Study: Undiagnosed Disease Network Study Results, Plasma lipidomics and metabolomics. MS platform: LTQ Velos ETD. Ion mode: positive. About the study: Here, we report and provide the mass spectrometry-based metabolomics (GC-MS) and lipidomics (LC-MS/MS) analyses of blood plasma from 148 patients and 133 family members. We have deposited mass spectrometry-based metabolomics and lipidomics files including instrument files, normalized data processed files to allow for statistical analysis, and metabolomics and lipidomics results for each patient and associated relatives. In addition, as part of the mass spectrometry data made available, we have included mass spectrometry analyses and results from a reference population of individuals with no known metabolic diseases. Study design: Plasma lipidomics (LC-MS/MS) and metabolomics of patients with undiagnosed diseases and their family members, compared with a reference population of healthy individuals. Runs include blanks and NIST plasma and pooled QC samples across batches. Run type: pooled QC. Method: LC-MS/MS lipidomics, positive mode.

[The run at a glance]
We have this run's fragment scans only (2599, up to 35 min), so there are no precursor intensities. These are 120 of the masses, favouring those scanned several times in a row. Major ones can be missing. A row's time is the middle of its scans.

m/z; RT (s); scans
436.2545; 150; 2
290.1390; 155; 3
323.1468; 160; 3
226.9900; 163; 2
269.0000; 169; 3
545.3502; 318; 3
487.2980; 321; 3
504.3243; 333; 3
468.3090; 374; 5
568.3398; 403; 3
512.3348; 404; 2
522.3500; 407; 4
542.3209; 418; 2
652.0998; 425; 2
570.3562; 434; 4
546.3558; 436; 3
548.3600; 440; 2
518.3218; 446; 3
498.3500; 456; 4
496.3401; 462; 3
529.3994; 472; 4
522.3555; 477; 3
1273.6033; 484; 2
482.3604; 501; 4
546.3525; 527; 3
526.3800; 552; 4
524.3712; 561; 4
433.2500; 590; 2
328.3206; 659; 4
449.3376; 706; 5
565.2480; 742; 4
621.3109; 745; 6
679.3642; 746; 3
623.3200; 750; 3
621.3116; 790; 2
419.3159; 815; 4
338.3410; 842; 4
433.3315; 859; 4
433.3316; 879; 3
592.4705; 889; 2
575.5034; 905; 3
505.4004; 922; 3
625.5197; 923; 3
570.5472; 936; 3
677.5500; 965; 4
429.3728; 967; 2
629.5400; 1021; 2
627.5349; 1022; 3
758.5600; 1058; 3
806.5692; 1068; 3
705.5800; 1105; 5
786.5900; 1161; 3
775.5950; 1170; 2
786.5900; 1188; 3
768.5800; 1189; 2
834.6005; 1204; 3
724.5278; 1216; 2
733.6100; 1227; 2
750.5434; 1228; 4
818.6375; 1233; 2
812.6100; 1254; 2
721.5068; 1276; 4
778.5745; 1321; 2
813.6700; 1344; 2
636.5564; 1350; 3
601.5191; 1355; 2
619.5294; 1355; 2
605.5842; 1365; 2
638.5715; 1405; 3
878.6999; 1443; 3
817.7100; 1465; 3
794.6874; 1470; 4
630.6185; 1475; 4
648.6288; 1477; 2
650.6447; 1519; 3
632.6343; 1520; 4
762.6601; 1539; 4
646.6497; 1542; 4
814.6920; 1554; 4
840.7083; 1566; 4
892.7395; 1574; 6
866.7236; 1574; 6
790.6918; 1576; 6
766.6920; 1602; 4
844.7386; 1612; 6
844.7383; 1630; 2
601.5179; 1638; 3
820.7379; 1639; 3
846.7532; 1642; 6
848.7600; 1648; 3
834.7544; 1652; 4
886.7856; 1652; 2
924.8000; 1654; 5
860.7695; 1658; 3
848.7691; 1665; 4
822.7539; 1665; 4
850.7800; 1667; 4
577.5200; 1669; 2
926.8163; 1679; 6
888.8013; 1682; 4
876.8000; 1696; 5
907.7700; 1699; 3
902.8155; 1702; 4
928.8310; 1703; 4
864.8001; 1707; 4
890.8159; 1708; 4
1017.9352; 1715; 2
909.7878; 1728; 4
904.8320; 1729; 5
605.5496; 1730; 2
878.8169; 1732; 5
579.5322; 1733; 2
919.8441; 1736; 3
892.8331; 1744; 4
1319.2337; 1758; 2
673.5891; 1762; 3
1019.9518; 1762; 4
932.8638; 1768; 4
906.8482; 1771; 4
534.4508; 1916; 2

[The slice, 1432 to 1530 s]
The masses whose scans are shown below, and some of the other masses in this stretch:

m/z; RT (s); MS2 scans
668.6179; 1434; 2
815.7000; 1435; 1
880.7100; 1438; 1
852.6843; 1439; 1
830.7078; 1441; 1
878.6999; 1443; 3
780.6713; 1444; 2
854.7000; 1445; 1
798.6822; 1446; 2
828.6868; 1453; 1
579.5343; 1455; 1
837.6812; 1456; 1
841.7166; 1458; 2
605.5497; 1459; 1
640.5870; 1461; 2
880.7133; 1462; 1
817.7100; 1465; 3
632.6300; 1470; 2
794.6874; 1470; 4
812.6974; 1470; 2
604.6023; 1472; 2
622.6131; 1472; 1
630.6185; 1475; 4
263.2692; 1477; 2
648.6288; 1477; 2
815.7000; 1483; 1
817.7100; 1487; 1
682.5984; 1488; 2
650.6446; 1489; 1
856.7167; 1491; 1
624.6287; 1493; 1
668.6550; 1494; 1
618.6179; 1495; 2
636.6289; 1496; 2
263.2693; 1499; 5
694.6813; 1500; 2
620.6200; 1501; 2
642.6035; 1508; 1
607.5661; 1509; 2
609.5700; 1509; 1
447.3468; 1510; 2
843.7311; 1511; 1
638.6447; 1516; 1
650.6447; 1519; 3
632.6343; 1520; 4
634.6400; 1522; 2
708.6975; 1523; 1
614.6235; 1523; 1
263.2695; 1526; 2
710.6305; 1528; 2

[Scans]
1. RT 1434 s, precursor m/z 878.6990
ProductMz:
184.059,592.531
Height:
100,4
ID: Ion formula probably C52H97NO7P+.

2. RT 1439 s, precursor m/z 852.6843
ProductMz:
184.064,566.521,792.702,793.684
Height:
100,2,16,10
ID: A weak lead: PC 42:2, C50H96NO8P, [M+H-H2O]+. A better scan would help confirm this. (p = 0.69).
Peak formulas, by exact mass:
  793.684 C49H94O5P+

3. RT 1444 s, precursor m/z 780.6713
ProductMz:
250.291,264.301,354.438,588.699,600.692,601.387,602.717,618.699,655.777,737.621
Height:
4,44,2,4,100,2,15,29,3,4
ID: Composition C47H90NO7+; not identified further. A better scan would help confirm this. Much of the strong signal is not assigned to this ion.

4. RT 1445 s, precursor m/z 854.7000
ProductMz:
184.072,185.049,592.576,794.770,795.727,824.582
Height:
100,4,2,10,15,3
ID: Ion formula probably C50H97NO7P+.

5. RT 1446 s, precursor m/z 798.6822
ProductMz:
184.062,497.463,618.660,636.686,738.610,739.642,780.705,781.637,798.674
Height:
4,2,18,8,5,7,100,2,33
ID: Composition C47H92NO8+; not identified further. A better scan would help confirm this.

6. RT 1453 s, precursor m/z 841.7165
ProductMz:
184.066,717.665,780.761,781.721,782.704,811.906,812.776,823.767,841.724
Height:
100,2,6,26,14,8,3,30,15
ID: Likely the lipid SM 44:2;O2 (C49H97N2O6P, [M+H]+). (p = 0.80)

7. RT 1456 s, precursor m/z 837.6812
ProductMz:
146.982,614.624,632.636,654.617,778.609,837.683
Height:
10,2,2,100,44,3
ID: Likely the lipid SM 42:1;O2 (C47H95N2O6P, [M+Na]+). (p = 0.83).
Peak formulas, by exact mass:
  837.683 C47H95N2NaO6P+ (precursor)
  778.609 C44H86NNaO6P+
  146.982 C2H5NaO4P+

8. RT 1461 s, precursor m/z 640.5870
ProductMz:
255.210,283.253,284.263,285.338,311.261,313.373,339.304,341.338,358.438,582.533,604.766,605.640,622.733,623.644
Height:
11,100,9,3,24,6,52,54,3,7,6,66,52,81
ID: Ion formula probably C39H78NO5+.

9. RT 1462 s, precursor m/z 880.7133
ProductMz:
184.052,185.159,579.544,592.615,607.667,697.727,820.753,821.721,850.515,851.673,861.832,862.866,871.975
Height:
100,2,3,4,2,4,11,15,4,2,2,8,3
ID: C52H99NO7P+; most likely C52H98NO7P as [M+H]+. No structure assigned. A better scan would help confirm this. (p = 0.79)

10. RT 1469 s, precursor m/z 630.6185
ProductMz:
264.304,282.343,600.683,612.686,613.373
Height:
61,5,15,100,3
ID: Composition C42H80NO2+; not identified further. A better scan would help confirm this. Much of the strong signal is not assigned to this ion.

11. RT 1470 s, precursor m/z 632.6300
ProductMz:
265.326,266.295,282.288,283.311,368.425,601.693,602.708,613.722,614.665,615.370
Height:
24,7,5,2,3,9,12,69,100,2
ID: Reads as inorganic or metal-containing ion. A better scan would help confirm this. (p = 0.78)

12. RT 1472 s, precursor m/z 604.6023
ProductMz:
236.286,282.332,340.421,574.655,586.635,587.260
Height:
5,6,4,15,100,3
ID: Reads as inorganic or metal-containing ion. (p = 0.80)

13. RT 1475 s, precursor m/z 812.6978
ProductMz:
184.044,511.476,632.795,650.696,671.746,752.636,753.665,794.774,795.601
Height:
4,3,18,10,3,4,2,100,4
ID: Ion formula probably C48H94NO8+. Much of the strong signal is not assigned to this ion.

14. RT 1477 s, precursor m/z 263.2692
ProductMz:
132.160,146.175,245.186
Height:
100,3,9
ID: Ion formula probably C14H35N2O2+. A better scan would help confirm this.

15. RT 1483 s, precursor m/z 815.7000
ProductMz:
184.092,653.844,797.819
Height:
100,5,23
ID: Ion formula probably C47H96N2O6P+. A better scan would help confirm this. Much of the strong signal is not assigned to this ion.

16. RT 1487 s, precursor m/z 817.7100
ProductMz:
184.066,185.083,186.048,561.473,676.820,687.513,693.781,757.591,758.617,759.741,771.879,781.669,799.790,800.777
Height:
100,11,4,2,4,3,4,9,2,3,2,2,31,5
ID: Ion formula probably C47H96N2O6P+. What was isolated is the M+2 isotope of that ion.

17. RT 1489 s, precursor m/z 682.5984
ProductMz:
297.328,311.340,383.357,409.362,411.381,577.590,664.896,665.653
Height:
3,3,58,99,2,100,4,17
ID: Composition C41H80NO6+; not identified further. A better scan would help confirm this.

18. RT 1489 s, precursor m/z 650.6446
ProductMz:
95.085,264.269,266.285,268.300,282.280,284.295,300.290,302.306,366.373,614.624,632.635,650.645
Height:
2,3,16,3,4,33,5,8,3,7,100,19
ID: A weak lead: Cer 42:1;O2, C42H83NO3, [M+H]+. (p = 0.67).
Peak formulas, by exact mass:
  650.645 C42H84NO3+ (precursor)
  632.635 C42H82NO2+
  614.624 C42H80NO+
  302.306 C18H40NO2+
  300.290 C18H38NO2+
  284.295 C18H38NO+
  266.285 C18H36N+

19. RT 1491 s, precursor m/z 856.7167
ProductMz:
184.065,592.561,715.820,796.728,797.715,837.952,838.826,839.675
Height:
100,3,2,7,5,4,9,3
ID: Ion formula probably C50H99NO7P+. (p = 0.68).
Peak formulas, by exact mass:
  797.715 C49H98O5P+

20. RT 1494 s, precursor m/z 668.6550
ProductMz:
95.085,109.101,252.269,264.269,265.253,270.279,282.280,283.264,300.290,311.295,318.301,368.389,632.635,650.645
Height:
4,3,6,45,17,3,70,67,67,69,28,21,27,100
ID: Likely the lipid Cer 42:0;O3 (C42H85NO4, [M+H]+). (p = 0.75).
Peak formulas, by exact mass:
  650.645 C42H84NO3+
  632.635 C42H82NO2+
  368.389 C24H50NO+
  318.301 C18H40NO3+
  311.295 C20H39O2+
  300.290 C18H38NO2+
  283.264 C18H35O2+
  282.280 C18H36NO+
  265.253 C18H33O+
  264.269 C18H34N+
  252.269 C17H34N+
  95.085 C7H11+

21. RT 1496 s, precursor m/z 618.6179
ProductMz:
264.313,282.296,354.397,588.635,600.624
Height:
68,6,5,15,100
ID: Reads as inorganic or metal-containing ion. (p = 0.80)

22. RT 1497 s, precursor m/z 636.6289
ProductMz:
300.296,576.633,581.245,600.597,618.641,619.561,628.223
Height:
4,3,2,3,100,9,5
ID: Composition C41H82NO3+; not identified further. A better scan would help confirm this. Much of the strong signal is not assigned to this ion.

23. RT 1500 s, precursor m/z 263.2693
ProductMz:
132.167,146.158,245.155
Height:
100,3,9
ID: Ion formula probably C14H35N2O2+. A better scan would help confirm this. Much of the strong signal is not assigned to this ion.

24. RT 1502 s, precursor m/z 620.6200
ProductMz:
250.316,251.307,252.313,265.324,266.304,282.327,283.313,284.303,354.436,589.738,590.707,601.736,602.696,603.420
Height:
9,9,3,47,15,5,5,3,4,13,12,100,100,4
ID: Reads as inorganic or metal-containing ion. (p = 0.80)

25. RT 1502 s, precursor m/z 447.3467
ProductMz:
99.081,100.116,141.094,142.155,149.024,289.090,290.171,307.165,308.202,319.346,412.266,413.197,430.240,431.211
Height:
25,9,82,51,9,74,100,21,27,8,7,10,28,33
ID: Ion formula probably C28H47O4+. Much of the strong signal is not assigned to this ion.

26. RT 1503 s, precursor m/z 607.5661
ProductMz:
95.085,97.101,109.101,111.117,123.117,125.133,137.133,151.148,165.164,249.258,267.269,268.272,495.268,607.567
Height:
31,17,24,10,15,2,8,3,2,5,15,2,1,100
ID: Composition C39H75O4+; not identified further. (p = 1.00).
Peak formulas, by exact mass:
  607.567 C39H75O4+ (precursor)
  267.269 C18H35O+
  249.258 C18H33+
  165.164 C12H21+
  151.148 C11H19+
  137.133 C10H17+
  125.133 C9H17+
  123.117 C9H15+
  111.117 C8H15+
  109.101 C8H13+
  97.101 C7H13+
  95.085 C7H11+

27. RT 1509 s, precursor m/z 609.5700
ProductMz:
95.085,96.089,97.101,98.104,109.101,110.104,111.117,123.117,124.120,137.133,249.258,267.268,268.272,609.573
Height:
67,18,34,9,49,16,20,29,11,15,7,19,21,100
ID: Ion formula probably C39H75O4+. What was isolated is the M+2 isotope of that ion. (p = 0.63)

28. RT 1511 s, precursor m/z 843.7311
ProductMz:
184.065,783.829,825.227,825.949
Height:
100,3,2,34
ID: [M+H]+ of SM 44:1;O2, C49H99N2O6P. A better scan would help confirm this. (p = 0.93)

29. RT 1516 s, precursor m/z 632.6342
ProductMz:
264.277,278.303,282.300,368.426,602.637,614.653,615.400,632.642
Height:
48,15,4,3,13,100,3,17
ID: Ion formula probably C42H82NO2+. A better scan would help confirm this. Much of the strong signal is not assigned to this ion.

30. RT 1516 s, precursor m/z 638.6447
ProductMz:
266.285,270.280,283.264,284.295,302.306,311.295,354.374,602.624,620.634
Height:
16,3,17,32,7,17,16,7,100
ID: Likely the lipid Cer 41:0;O2 (C41H83NO3, [M+H]+). (p = 0.81).
Peak formulas, by exact mass:
  620.634 C41H82NO2+
  602.624 C41H80NO+
  354.374 C23H48NO+
  311.295 C20H39O2+
  302.306 C18H40NO2+
  284.295 C18H38NO+
  283.264 C18H35O2+
  266.285 C18H36N+

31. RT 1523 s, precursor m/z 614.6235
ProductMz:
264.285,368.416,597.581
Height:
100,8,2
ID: Ion formula probably C42H80NO+. Another ion of the same compound would help confirm this. Much of the strong signal is not assigned to this ion.

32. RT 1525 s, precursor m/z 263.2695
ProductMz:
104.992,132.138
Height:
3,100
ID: Ion formula probably C14H35N2O2+. (p = 0.74).
Peak formulas, by exact mass:
  132.138 C7H18NO+

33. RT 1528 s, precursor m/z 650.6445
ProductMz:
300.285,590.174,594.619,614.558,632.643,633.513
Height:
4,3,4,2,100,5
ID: Composition C42H84NO3+; not identified further. A better scan would help confirm this.

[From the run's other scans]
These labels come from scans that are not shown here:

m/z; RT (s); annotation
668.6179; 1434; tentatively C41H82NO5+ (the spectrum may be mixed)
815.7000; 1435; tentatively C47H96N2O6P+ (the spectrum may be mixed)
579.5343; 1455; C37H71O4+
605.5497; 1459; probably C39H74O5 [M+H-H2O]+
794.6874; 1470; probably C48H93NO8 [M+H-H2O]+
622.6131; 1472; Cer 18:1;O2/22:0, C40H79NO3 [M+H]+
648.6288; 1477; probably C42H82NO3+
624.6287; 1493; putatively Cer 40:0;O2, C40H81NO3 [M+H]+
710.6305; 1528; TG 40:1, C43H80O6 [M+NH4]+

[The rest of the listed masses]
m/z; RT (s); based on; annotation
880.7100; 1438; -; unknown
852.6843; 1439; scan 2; tentatively PC 42:2, C50H96NO8P [M+H-H2O]+
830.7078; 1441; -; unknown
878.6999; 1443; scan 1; tentatively C52H97NO7P+
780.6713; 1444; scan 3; probably C47H90NO7+ (the spectrum may be mixed)
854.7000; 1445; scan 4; tentatively C50H97NO7P+
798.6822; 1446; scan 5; probably C47H92NO8+
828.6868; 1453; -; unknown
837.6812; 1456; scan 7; likely SM 42:1;O2, C47H95N2O6P [M+Na]+
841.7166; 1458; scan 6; likely SM 44:2;O2, C49H97N2O6P [M+H]+
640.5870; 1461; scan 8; tentatively C39H78NO5+
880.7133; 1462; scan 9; probably C52H98NO7P [M+H]+
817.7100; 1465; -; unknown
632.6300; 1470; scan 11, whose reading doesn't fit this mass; unknown
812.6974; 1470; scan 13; tentatively C48H94NO8+ (the spectrum may be mixed)
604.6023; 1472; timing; probably [M+H-H2O]+ of the molecule that gives 622.6131 (Cer 18:1;O2/22:0)
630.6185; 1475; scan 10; probably C42H80NO2+ (the spectrum may be mixed)
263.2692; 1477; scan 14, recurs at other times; tentatively C14H35N2O2+ (perhaps background, or a peak's tail)
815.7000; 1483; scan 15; tentatively C47H96N2O6P+ (the spectrum may be mixed)
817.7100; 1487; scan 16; perhaps an isotope peak of C47H96N2O6P+
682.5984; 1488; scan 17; probably C41H80NO6+
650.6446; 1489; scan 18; tentatively Cer 42:1;O2, C42H83NO3 [M+H]+
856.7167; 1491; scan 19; tentatively C50H99NO7P+
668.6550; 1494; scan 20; likely Cer 42:0;O3, C42H85NO4 [M+H]+
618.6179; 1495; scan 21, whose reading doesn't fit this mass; unknown
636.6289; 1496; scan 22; probably C41H82NO3+ (the spectrum may be mixed)
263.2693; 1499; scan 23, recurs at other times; tentatively C14H35N2O2+ (the spectrum may be mixed) (perhaps background, or a peak's tail)
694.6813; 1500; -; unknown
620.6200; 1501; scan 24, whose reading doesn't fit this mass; unknown
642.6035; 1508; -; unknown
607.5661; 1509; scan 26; C39H75O4+
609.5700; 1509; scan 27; perhaps an isotope peak of C39H75O4+
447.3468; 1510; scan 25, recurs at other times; tentatively C28H47O4+ (the spectrum may be mixed) (perhaps background, or a peak's tail)
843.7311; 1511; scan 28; likely SM 44:1;O2, C49H99N2O6P [M+H]+
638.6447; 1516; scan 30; likely Cer 41:0;O2, C41H83NO3 [M+H]+
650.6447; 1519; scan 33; probably C42H84NO3+
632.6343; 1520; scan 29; tentatively C42H82NO2+ (the spectrum may be mixed)
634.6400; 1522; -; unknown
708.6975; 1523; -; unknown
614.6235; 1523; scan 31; tentatively C42H80NO+ (the spectrum may be mixed)
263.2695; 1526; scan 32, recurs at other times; tentatively C14H35N2O2+ (perhaps background, or a peak's tail)

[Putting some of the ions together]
- At 1472 s, 2 masses probably come from one molecule, Cer 18:1;O2/22:0 (C40H79NO3): 622.6131 [M+H]+ and 604.6023 [M+H-H2O]+.